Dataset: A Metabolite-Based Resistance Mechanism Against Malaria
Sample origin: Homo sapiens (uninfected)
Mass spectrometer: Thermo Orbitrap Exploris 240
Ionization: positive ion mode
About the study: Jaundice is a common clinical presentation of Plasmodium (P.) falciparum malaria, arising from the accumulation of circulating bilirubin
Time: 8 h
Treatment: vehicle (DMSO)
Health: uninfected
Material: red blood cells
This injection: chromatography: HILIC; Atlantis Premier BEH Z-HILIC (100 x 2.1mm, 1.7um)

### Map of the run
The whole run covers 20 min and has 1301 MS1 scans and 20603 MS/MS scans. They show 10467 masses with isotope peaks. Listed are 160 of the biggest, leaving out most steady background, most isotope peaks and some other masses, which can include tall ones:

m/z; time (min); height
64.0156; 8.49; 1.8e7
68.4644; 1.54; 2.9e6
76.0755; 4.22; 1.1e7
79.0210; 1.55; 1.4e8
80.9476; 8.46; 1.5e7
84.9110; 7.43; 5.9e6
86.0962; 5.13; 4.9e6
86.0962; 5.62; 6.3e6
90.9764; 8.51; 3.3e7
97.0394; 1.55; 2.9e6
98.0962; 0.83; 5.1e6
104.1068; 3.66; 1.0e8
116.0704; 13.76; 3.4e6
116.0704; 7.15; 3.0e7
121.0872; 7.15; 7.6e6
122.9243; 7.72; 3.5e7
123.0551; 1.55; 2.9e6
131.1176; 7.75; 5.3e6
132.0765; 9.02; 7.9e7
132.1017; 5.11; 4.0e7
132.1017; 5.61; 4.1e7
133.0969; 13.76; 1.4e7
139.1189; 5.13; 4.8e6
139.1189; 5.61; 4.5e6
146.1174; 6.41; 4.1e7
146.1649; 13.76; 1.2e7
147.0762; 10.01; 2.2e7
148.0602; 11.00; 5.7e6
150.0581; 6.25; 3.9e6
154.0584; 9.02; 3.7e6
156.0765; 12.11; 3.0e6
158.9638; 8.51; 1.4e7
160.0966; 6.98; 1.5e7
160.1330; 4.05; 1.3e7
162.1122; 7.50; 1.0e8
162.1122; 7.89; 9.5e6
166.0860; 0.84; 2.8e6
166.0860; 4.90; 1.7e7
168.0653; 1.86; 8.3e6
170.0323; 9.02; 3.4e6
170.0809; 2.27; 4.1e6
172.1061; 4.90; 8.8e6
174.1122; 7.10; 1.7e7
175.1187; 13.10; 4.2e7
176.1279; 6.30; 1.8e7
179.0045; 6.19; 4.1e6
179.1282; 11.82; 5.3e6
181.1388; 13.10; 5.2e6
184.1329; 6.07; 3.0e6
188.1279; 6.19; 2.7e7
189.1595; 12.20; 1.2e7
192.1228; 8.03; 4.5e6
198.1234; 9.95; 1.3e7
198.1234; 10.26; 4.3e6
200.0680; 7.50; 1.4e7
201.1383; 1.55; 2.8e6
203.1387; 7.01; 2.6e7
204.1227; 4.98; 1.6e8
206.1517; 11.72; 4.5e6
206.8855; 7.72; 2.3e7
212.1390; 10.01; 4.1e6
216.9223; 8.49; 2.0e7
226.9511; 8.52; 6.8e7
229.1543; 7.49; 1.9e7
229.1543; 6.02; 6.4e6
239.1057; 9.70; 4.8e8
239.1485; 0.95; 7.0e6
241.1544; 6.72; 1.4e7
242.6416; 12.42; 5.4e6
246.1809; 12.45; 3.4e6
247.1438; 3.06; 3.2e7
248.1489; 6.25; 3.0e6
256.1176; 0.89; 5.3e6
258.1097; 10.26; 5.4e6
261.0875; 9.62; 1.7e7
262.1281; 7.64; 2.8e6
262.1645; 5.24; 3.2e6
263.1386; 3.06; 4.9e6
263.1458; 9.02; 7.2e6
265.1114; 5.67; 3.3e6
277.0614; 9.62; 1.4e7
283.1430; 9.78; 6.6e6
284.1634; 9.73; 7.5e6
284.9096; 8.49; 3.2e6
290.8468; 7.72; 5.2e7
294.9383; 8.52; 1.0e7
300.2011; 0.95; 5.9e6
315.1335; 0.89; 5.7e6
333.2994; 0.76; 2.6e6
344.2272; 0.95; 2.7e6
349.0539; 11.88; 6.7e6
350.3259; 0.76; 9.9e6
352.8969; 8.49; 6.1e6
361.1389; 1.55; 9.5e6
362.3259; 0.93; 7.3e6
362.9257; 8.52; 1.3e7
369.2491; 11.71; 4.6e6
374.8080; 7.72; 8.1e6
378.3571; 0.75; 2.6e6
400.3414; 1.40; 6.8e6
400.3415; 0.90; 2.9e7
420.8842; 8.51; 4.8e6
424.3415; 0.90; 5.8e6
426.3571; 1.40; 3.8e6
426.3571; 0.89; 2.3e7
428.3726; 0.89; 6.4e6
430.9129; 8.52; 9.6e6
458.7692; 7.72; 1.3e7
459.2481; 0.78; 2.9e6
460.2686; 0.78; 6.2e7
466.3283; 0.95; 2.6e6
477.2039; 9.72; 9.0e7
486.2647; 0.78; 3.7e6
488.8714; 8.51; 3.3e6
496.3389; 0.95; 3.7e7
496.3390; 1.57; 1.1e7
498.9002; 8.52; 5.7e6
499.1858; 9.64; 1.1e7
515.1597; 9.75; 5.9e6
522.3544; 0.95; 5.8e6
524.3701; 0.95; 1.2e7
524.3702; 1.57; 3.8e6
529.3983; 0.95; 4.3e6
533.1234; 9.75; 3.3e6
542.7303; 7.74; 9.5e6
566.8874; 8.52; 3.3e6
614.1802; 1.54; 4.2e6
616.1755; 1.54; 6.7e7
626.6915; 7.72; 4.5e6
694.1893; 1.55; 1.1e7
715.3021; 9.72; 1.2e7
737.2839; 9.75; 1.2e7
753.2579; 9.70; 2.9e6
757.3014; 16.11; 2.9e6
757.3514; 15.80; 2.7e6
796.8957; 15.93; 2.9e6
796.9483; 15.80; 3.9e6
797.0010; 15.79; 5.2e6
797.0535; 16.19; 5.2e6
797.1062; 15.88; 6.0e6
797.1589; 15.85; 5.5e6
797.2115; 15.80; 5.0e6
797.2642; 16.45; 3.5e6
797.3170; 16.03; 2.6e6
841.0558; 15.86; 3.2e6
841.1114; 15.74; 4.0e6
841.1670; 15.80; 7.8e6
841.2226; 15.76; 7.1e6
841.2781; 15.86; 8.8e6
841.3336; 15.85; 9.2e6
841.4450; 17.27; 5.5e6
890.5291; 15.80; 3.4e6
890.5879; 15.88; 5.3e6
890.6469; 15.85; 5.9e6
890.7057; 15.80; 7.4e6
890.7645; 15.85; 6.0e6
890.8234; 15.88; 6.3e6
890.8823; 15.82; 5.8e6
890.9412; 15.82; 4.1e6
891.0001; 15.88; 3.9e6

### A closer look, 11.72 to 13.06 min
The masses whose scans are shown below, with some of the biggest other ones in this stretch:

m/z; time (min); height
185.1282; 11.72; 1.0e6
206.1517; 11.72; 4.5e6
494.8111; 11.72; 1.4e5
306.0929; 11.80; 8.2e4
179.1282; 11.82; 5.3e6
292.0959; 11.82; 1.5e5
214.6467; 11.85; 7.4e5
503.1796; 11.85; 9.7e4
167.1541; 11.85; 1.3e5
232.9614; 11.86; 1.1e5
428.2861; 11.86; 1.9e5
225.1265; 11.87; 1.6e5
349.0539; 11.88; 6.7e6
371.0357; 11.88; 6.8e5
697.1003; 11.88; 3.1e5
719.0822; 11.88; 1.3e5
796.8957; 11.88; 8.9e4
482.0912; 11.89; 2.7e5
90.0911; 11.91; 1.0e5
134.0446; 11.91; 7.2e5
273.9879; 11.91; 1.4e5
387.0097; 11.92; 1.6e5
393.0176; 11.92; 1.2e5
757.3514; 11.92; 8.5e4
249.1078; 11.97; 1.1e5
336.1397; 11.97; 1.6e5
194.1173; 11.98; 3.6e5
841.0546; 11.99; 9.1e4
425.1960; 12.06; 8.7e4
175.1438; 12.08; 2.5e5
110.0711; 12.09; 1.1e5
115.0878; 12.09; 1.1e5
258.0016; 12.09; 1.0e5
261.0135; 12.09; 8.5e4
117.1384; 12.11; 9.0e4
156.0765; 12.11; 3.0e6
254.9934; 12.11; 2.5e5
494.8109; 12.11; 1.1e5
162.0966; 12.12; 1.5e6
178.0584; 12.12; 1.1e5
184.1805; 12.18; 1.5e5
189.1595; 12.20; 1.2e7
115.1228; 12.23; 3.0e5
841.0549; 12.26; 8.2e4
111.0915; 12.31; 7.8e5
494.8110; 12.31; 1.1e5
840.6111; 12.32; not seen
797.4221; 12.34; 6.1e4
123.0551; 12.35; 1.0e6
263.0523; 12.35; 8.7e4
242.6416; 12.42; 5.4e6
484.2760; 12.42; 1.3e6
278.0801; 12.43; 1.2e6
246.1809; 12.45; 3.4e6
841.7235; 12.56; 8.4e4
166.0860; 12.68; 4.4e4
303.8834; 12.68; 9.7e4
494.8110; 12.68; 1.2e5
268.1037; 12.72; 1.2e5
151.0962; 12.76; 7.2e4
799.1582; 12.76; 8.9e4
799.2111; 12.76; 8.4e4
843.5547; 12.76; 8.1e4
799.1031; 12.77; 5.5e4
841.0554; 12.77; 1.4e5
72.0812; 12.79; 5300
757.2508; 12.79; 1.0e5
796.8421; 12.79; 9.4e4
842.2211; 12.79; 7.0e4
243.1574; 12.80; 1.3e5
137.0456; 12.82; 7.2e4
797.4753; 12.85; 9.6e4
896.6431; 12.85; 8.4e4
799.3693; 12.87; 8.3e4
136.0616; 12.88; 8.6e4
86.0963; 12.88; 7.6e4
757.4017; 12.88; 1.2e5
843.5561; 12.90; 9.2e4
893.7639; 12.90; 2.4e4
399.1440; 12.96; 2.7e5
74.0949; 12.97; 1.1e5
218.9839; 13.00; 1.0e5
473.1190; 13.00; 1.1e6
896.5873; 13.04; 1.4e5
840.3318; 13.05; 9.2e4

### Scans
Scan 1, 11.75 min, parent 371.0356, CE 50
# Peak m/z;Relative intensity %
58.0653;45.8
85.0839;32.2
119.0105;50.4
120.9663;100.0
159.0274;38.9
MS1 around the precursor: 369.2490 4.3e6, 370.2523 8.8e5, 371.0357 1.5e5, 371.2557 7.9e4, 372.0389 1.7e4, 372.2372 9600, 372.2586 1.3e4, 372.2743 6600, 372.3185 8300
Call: [M+Na]+ of C10H13N4O8P; best candidate, uncertain: Inosine-5'-monophosphate, O=c1nc[nH]c2c1ncn2C1OC(COP(=O)(O)O)C(O)C1O.
Ranked candidates for C10H13N4O8P [M+Na]+: Inosine-5'-monophosphate, O=c1nc[nH]c2c1ncn2C1OC(COP(=O)(O)O)C(O)C1O, p=0.50; Inosine 2'-phosphate, O=c1nc[nH]c2c1ncn2C1OC(CO)C(O)C1OP(=O)(O)O, p=0.06; O=P(O)(O)OCC1OC(Oc2ncnc3nc[nH]c23)C(O)C1O, p=0.04; inosine 3'-monophosphate, O=P(O)(O)OC1C(CO)OC(n2cnc3c(O)ncnc32)C1O, p=0.03; other, p=0.37
Peaks: 58.0653: C3H8N+; 119.0105: C5H4NaO2+; 159.0274: C5H4N4NaO+

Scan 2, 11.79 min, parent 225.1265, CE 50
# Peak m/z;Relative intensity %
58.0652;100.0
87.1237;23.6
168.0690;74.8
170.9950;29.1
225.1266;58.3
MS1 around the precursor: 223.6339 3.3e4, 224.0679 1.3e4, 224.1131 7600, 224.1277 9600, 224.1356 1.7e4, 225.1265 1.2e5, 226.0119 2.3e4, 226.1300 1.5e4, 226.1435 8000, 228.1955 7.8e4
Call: Tentative composition C8H21N2O3S+.
Peaks: 58.0652: C3H8N+; 168.0690: C5H14NO3S+ (C3H7N lost); 225.1266: precursor

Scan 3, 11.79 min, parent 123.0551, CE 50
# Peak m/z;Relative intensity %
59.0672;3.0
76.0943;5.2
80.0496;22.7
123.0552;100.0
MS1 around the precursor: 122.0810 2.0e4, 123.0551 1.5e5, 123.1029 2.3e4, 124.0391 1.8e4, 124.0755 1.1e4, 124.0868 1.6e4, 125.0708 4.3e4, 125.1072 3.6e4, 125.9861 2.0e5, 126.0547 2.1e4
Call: Ion C6H7N2O+, likely [M+H]+ of C6H6N2O; structure open.
Ranked candidates for C6H6N2O [M+H]+: Nicotinamide, NC(=O)c1cccnc1, p=0.43; Isonicotinamide, NC(=O)c1ccncc1, p=0.12; 4H-pyrrolo[1,2-e][1,2,5]oxadiazine, C1=NOc2cccn2C1, p=0.08; other, p=0.37
Peaks: 80.0496: C5H6N+ (HNCO lost); 123.0552: precursor

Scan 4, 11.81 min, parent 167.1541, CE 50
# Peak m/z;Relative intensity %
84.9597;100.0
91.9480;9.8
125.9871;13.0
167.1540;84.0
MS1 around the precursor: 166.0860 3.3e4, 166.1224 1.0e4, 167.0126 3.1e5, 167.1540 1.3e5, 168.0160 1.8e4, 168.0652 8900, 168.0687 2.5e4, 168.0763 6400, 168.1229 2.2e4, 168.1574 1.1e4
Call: Tentative composition C10H19N2+. Some main peaks are unassigned, so the spectrum may be mixed. The spectrum may be mixed.

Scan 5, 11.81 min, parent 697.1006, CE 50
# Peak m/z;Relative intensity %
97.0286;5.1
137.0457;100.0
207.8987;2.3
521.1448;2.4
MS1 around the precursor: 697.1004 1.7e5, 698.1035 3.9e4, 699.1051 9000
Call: Ion formula C20H27N8O16P2+; adduct and structure open. A better scan would help confirm this.
Peaks: 97.0286: C5H5O2+; 137.0457: C5H5N4O+

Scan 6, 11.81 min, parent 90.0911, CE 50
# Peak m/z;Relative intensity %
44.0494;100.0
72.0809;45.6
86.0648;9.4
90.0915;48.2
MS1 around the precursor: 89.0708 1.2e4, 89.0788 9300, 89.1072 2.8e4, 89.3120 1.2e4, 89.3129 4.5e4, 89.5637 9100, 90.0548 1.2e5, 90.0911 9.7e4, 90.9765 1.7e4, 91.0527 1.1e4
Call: Ion C4H12NO+, likely [M+H]+ of C4H11NO; structure open. The spectrum may be mixed.
Ranked candidates for C4H11NO [M+H]+: Dimethylethanolamine, CN(C)CCO, p=0.41; 2-(ethylamino)ethanol, CCNCCO, p=0.06; propan-2-yloxymethanamine, CC(C)OCN, p=0.03; other, p=0.50
Peaks: 44.0494: C2H6N+ (C2H6O lost); 72.0809: C4H10N+ (H2O lost); 90.0915: precursor

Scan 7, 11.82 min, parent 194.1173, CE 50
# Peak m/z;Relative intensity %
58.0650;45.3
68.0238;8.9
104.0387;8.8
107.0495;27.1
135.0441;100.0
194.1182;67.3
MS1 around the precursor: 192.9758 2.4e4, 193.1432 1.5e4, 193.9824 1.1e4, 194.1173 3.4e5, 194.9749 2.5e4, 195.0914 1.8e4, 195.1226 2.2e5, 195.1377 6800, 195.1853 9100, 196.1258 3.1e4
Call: Losses from the precursor: C3H9N to 135.0441. Small ions: 107.0495 C7H7O+, 58.0650 C3H8N+.

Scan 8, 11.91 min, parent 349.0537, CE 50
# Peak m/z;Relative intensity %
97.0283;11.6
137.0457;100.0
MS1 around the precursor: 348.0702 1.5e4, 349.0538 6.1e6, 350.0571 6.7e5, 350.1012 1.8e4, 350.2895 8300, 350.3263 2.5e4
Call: Appears at about the same time as scan 1, and together they fit one molecule, C10H13N4O8P, as [M+Na]+ there and [M+H]+ here. [M+H]+ of Inosine-5'-monophosphate (C10H13N4O8P); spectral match. O=P(O)(O)OCC1OC(n2cnc3c(O)ncnc32)C(O)C1O.
Peaks: 97.0283: C5H5O2+; 137.0457: C5H5N4O+

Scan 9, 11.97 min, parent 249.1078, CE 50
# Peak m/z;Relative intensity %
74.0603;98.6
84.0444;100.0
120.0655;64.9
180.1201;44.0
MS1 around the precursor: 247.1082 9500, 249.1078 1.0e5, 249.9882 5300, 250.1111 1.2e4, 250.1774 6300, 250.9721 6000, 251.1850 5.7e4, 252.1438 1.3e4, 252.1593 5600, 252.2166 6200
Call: Ion C9H17N2O6+, likely [M+H]+ of C9H16N2O6; structure open. Likely class: Carboxylic acids and derivatives.
Ranked candidates for C9H16N2O6 [M+H]+: gamma-glutamylthreonine, CC(O)C(NC(=O)CCC(N)C(=O)O)C(=O)O, p=0.10; Glu-Thr, CC(O)C(NC(=O)C(N)CCC(=O)O)C(=O)O, p=0.07; other, p=0.83
Peaks: 74.0603: C3H8NO+; 84.0444: C4H6NO+; 120.0655: C4H10NO3+

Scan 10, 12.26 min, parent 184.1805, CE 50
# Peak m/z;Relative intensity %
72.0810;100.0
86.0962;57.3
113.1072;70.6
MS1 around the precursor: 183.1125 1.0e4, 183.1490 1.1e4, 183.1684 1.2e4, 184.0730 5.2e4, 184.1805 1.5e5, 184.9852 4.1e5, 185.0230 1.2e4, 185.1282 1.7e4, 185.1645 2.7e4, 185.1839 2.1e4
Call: Ion formula C10H22N3+; adduct and structure open.
Peaks: 72.0810: C4H10N+; 86.0962: C5H12N+ (C5H10N2 lost); 113.1072: C6H13N2+ (C4H9N lost)

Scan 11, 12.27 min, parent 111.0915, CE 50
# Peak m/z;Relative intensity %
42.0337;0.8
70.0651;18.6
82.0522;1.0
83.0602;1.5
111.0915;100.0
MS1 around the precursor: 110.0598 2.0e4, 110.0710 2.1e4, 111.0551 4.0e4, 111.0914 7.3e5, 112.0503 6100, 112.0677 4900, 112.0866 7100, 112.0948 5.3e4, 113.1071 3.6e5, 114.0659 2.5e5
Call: Ion formula C6H11N2+; adduct and structure open.
Peaks: 42.0337: C2H4N+ (C4H7N lost); 70.0651: C4H8N+ (C2H3N lost); 83.0602: C4H7N2+ (C2H4 lost); 111.0915: precursor

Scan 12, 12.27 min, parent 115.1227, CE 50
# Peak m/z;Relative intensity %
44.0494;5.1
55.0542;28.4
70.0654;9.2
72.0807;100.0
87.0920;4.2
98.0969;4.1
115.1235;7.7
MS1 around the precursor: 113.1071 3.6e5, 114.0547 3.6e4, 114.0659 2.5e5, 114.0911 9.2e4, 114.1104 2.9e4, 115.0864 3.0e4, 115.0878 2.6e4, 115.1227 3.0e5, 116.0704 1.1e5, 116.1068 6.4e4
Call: Ion C6H15N2+, likely [M+H]+ of C6H14N2; structure open.
Ranked candidates for C6H14N2 [M+H]+: 2,4,5-trimethylimidazolidine, CC1NC(C)C(C)N1, p=0.05; 2-methyl-1,3-diazepane, CC1NCCCCN1, p=0.04; N'-ethenylbutane-1,4-diamine, C=CNCCCCN, p=0.04; 2-(aziridin-1-yl)-2-methylpropan-1-amine, CC(C)(CN)N1CC1, p=0.03; other, p=0.84
Peaks: 44.0494: C2H6N+ (C4H9N lost); 55.0542: C4H7+ (C2H8N2 lost); 70.0654: C4H8N+ (C2H7N lost); 72.0807: C4H10N+ (C2H5N lost); 87.0920: C4H11N2+ (C2H4 lost); 98.0969: C6H12N+ (NH3 lost); 115.1235: precursor

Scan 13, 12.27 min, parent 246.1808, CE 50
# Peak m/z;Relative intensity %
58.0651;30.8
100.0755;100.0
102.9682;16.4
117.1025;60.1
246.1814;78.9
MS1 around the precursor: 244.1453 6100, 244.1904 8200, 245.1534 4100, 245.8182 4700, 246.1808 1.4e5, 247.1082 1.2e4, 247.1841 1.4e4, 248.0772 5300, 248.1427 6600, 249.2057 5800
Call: Ion formula C11H24N3O3+; adduct and structure open.
Peaks: 58.0651: C3H8N+; 100.0755: C5H10NO+; 117.1025: C5H13N2O+; 246.1814: precursor

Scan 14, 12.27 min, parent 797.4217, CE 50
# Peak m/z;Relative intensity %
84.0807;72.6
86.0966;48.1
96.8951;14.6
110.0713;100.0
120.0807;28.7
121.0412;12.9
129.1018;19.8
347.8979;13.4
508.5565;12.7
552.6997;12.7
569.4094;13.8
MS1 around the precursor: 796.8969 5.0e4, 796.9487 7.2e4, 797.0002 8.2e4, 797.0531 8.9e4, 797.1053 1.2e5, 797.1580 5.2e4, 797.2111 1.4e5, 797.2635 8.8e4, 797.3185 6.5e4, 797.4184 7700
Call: Small ions: 129.1018 C6H13N2O+, 120.0807 C8H10N+, 110.0713 C5H8N3+, 86.0966 C5H12N+, 84.0807 C5H10N+. The spectrum may be mixed.

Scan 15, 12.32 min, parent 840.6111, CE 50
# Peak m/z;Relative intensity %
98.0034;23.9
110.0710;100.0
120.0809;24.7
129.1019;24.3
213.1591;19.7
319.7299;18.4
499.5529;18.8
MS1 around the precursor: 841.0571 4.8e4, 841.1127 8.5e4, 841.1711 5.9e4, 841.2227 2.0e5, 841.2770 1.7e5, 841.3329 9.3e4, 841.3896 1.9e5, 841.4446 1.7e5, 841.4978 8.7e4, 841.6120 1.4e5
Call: Small ions: 129.1019 C6H13N2O+, 120.0809 C8H10N+, 110.0710 C5H8N3+.

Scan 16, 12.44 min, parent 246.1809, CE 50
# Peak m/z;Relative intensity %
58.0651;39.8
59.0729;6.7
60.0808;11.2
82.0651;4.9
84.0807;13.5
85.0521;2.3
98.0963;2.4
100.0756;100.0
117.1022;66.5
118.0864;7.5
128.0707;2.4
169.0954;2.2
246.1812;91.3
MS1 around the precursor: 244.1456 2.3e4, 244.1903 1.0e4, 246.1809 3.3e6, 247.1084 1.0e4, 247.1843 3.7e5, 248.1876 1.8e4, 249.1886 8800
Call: Ion formula C11H24N3O3+; adduct and structure open.
Ranked candidates for C11H24N3O3 [M]+: C[N+](C)(C)CC(=O)NCCCCC(N)C(=O)O, p=0.22; C[N+](C)(C)CC(=O)NC(CCCCN)C(=O)O (in silico), p=0.12; other, p=0.66
Peaks: 58.0651: C3H8N+; 60.0808: C3H10N+; 82.0651: C5H8N+; 84.0807: C5H10N+; 100.0756: C5H10NO+; 117.1022: C5H13N2O+; 118.0864: C5H12NO2+; 246.1812: precursor

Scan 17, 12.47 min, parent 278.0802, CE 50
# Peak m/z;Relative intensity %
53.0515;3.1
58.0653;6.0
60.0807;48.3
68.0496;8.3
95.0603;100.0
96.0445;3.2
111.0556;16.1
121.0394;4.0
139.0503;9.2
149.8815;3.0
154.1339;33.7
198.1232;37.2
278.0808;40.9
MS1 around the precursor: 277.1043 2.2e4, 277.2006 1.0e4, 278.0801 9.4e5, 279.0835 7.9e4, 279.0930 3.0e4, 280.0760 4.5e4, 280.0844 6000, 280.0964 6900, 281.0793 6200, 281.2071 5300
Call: Ion C9H16N3O5S+, likely [M]+ of C9H16N3O5S; structure open. Likely class: Carboxylic acids and derivatives.
Ranked candidates: C[N+](C)(C)C(Cc1cnc(S(=O)(=O)O)[nH]1)C(=O)[O-] as [M]+, p=0.15; C[N+](C)(C)C(Cc1cn(S(=O)(=O)O)cn1)C(=O)O as [M]+ (in silico), p=0.09; other, p=0.76
Peaks: 58.0653: C3H8N+; 60.0807: C3H10N+; 68.0496: C4H6N+; 95.0603: C5H7N2+; 111.0556: C5H7N2O+; 121.0394: C6H5N2O+; 139.0503: C6H7N2O2+; 154.1339: C8H16N3+; 198.1232: C9H16N3O2+ (SO3 lost); 278.0808: precursor

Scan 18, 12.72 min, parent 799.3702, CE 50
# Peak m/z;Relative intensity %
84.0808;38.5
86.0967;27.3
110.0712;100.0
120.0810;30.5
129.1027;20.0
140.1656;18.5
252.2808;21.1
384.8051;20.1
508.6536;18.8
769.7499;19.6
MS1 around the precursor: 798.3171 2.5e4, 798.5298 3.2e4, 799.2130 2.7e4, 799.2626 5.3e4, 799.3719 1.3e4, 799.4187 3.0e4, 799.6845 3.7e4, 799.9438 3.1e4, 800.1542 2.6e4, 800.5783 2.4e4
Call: Small ions: 120.0810 C8H10N+, 110.0712 C5H8N3+, 86.0967 C5H12N+, 84.0808 C5H10N+. The spectrum may be mixed.

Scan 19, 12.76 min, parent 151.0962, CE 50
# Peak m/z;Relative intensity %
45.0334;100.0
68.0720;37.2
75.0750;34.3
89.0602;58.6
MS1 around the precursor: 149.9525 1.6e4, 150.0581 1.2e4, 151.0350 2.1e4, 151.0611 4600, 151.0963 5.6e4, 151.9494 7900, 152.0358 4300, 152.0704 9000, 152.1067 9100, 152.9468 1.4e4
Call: Ion C6H15O4+, likely [M+H]+ of C6H14O4; structure open.
Ranked candidates for C6H14O4 [M+H]+: Triethylene glycol, OCCOCCOCCO, p=0.41; other, p=0.59
Peaks: 45.0334: C2H5O+; 89.0602: C4H9O2+ (C2H6O2 lost)

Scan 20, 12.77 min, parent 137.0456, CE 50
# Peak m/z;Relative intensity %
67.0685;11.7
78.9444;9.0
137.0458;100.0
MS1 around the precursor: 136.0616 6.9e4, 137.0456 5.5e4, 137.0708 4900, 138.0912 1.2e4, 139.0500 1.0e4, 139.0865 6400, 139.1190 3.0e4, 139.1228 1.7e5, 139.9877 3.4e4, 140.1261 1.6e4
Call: Ion formula C5H5N4O+; adduct and structure open. A better scan would help confirm this.

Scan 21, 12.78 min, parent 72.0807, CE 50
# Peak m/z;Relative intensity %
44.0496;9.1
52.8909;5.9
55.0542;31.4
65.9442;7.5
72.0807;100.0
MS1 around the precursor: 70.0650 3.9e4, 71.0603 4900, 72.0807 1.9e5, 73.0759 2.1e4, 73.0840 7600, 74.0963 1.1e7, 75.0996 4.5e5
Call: Ion C4H10N+, likely [M+H]+ of C4H9N; structure open.
Peaks: 44.0496: C2H6N+ (C2H4 lost); 55.0542: C4H7+ (NH3 lost); 72.0807: precursor

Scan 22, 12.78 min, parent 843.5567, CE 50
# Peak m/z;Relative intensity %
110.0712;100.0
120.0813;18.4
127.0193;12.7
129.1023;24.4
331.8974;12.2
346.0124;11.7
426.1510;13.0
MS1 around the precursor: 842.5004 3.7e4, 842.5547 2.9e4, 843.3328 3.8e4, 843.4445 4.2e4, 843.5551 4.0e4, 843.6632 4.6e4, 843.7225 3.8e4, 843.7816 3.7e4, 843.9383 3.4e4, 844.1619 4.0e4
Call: Small ions: 129.1023 C6H13N2O+, 110.0712 C5H8N3+. The spectrum may be mixed.

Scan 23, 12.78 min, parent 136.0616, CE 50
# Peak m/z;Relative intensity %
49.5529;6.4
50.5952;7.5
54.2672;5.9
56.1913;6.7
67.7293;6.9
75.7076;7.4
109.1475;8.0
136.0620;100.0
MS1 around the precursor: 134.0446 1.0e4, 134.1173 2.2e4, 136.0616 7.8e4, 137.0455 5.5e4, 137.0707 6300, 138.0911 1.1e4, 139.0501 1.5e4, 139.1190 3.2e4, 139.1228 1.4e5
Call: Ion formula C5H6N5+; adduct and structure open. A better scan would help confirm this.

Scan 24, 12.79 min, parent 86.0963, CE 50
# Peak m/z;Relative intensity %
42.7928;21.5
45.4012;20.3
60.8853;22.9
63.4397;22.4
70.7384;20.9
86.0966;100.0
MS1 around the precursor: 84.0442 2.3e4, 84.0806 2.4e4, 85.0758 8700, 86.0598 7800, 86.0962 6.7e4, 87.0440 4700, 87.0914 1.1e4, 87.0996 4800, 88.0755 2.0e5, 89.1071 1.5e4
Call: Ion formula C5H12N+; adduct and structure open. A better scan would help confirm this.

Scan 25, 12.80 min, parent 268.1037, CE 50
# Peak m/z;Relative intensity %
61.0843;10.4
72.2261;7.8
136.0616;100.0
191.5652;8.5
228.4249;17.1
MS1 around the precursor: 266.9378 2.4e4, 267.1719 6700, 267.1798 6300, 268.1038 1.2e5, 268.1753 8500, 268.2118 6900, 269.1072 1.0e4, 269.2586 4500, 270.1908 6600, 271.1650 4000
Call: Ion formula C10H14N5O4+; adduct and structure open. A better scan would help confirm this.
Ranked candidates for C10H13N5O4 [M+H]+: 2-(hydroxymethyl)-5-(2-imino-1H-purin-9-yl)oxolane-3,4-diol, N=c1nc2c(c[nH]1)ncn2C1OC(CO)C(O)C1O, p=0.14; Adenosine, Nc1ncnc2c1ncn2C1OC(CO)C(O)C1O, p=0.04; 2-(6-aminopurin-9-yl)oxane-3,4,5-triol, Nc1ncnc2c1ncn2C1OCC(O)C(O)C1O, p=0.04; other, p=0.78
Peaks: 136.0616: C5H6N5+

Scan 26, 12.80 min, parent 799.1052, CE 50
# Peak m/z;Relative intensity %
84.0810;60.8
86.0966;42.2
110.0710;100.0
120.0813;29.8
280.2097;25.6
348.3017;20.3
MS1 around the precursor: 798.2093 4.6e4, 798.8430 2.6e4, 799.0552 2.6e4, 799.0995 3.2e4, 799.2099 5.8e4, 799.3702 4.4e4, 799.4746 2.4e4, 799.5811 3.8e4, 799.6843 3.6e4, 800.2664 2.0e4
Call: Small ions: 110.0710 C5H8N3+, 86.0966 C5H12N+, 84.0810 C5H10N+. The spectrum may be mixed.

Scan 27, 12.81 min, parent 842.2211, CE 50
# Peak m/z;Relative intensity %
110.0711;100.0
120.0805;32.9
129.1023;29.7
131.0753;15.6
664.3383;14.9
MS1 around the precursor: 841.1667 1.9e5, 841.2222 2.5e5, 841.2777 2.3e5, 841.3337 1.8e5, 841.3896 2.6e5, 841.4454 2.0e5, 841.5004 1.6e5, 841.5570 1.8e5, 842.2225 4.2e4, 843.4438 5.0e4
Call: Small ions: 129.1023 C6H13N2O+, 120.0805 C8H10N+, 110.0711 C5H8N3+. The spectrum may be mixed.

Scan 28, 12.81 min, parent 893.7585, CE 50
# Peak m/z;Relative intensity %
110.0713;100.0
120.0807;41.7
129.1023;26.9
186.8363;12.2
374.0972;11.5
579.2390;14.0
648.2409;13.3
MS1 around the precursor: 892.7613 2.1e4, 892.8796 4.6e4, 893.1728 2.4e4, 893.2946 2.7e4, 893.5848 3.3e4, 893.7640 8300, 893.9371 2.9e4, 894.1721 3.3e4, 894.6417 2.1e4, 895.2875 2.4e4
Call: Small ions: 129.1023 C6H13N2O+, 120.0807 C8H10N+, 110.0713 C5H8N3+. The spectrum may be mixed.

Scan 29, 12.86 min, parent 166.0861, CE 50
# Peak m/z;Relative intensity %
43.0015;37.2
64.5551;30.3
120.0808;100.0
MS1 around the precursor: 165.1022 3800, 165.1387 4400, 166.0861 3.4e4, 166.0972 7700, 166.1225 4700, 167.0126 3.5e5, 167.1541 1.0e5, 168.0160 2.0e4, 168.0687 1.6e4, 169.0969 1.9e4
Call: Ion C9H12NO2+, likely [M+H]+ of C9H11NO2; structure open. A better scan would help confirm this.
Ranked candidates for C9H11NO2 [M+H]+: Phenylalanine, NC(Cc1ccccc1)C(=O)O, p=0.13; other, p=0.87
Peaks: 120.0808: C8H10N+ (CH2O2 lost)

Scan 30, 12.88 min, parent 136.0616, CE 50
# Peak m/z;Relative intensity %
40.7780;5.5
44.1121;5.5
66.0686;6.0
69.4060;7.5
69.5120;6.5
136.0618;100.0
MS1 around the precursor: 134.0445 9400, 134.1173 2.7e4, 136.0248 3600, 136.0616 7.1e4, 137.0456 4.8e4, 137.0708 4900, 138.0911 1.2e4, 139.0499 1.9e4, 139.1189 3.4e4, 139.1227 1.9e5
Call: Ion formula C5H6N5+; adduct and structure open. A better scan would help confirm this.

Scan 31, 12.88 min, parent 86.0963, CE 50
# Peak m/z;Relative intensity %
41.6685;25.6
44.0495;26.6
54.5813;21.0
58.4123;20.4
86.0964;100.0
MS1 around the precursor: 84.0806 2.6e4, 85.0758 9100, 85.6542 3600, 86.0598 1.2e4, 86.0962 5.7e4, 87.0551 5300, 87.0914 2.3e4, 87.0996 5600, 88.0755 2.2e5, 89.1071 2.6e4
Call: Ion formula C5H12N+; adduct and structure open. A better scan would help confirm this.

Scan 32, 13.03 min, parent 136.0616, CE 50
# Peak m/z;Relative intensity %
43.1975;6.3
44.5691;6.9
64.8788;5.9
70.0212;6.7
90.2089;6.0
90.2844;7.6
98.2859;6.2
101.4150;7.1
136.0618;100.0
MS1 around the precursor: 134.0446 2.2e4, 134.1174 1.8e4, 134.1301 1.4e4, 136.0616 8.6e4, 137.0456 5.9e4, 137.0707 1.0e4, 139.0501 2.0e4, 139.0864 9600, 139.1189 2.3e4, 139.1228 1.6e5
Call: Ion formula C5H6N5+; adduct and structure open. A better scan would help confirm this.

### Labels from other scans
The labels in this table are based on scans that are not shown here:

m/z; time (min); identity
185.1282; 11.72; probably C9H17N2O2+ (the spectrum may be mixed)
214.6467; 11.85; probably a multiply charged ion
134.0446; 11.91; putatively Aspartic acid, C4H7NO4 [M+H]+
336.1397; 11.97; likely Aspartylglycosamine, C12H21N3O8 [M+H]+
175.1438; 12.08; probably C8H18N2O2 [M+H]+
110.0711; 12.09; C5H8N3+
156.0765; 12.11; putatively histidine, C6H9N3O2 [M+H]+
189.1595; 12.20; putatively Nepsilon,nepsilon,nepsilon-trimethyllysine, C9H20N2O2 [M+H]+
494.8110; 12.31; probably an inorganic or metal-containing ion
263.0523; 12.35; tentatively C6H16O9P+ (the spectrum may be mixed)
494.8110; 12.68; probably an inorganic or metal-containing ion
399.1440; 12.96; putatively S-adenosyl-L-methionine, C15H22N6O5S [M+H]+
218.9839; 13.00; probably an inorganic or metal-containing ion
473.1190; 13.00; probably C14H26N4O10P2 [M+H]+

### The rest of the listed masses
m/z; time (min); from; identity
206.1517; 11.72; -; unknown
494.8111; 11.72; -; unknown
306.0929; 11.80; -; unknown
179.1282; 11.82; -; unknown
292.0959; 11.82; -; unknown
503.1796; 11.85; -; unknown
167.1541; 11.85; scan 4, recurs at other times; tentatively C10H19N2+ (the spectrum may be mixed) (perhaps background, or a peak's tail)
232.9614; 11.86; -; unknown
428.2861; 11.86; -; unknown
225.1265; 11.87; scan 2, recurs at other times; tentatively C8H21N2O3S+ (perhaps background, or a peak's tail)
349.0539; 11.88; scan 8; putatively Inosine-5'-monophosphate, C10H13N4O8P [M+H]+
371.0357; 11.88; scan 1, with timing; probably [M+Na]+ of the molecule that gives 349.0539 (putatively Inosine-5'-monophosphate)
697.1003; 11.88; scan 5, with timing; probably [2M+H]+ of the molecule that gives 349.0539 (putatively Inosine-5'-monophosphate)
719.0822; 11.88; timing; probably [2M+Na]+ of the molecule that gives 349.0539 (putatively Inosine-5'-monophosphate)
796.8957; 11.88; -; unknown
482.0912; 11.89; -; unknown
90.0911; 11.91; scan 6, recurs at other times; probably C4H11NO [M+H]+ (the spectrum may be mixed) (perhaps background, or a peak's tail)
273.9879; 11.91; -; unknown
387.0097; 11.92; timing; probably [M+K]+ of the molecule that gives 349.0539 (putatively Inosine-5'-monophosphate)
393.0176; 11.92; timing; probably [M+2Na-H]+ of the molecule that gives 349.0539 (putatively Inosine-5'-monophosphate)
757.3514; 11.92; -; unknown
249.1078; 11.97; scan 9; probably C9H16N2O6 [M+H]+
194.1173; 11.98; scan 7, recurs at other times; unknown (perhaps background, or a peak's tail)
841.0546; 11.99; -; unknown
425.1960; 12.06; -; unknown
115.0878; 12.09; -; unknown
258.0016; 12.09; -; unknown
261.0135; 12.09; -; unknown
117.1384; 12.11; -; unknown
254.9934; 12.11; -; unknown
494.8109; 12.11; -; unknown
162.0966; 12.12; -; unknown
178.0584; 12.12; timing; probably [M+Na]+ of the molecule that gives 156.0765 (putatively histidine)
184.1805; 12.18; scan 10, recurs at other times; C10H22N3+ (perhaps background, or a peak's tail)
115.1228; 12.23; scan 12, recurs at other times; probably C6H14N2 [M+H]+ (perhaps background, or a peak's tail)
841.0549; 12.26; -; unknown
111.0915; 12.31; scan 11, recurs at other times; C6H11N2+ (perhaps background, or a peak's tail)
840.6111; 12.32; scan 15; unknown
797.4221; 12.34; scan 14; unknown
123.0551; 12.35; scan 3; probably C6H6N2O [M+H]+
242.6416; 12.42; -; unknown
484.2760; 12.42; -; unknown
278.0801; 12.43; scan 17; probably C9H16N3O5S [M]+
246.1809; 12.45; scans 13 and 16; C11H24N3O3+
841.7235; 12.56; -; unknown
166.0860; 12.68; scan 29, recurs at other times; probably C9H11NO2 [M+H]+ (perhaps background, or a peak's tail)
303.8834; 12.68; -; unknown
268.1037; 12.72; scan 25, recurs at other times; probably C10H14N5O4+ (perhaps background, or a peak's tail)
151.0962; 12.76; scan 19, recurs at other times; probably C6H14O4 [M+H]+ (perhaps background, or a peak's tail)
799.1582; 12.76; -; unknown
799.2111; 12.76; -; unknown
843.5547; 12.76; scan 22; unknown
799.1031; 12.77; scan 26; unknown
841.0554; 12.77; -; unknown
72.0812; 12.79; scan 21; probably C4H9N [M+H]+
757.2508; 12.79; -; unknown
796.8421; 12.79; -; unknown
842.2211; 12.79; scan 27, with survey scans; probably an isotope peak of 841.8879
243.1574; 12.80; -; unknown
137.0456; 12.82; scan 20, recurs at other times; probably C5H5N4O+ (perhaps background, or a peak's tail)
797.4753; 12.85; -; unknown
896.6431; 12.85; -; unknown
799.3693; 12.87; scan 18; unknown
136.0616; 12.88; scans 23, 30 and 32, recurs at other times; probably C5H6N5+ (perhaps background, or a peak's tail)
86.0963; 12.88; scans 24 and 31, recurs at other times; probably C5H12N+ (perhaps background, or a peak's tail)
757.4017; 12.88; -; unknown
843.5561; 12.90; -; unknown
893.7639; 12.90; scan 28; unknown
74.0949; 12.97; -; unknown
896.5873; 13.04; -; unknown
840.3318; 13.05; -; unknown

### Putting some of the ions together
- At 11.88 min, 6 masses probably come from one molecule, putatively Inosine-5'-monophosphate (C10H13N4O8P): 349.0539 [M+H]+, 371.0357 [M+Na]+, 387.0097 [M+K]+, 393.0176 [M+2Na-H]+, 697.1003 [2M+H]+ and 719.0822 [2M+Na]+.
- At 12.11 min, 2 masses probably come from one molecule, putatively histidine (C6H9N3O2): 156.0765 [M+H]+ and 178.0584 [M+Na]+.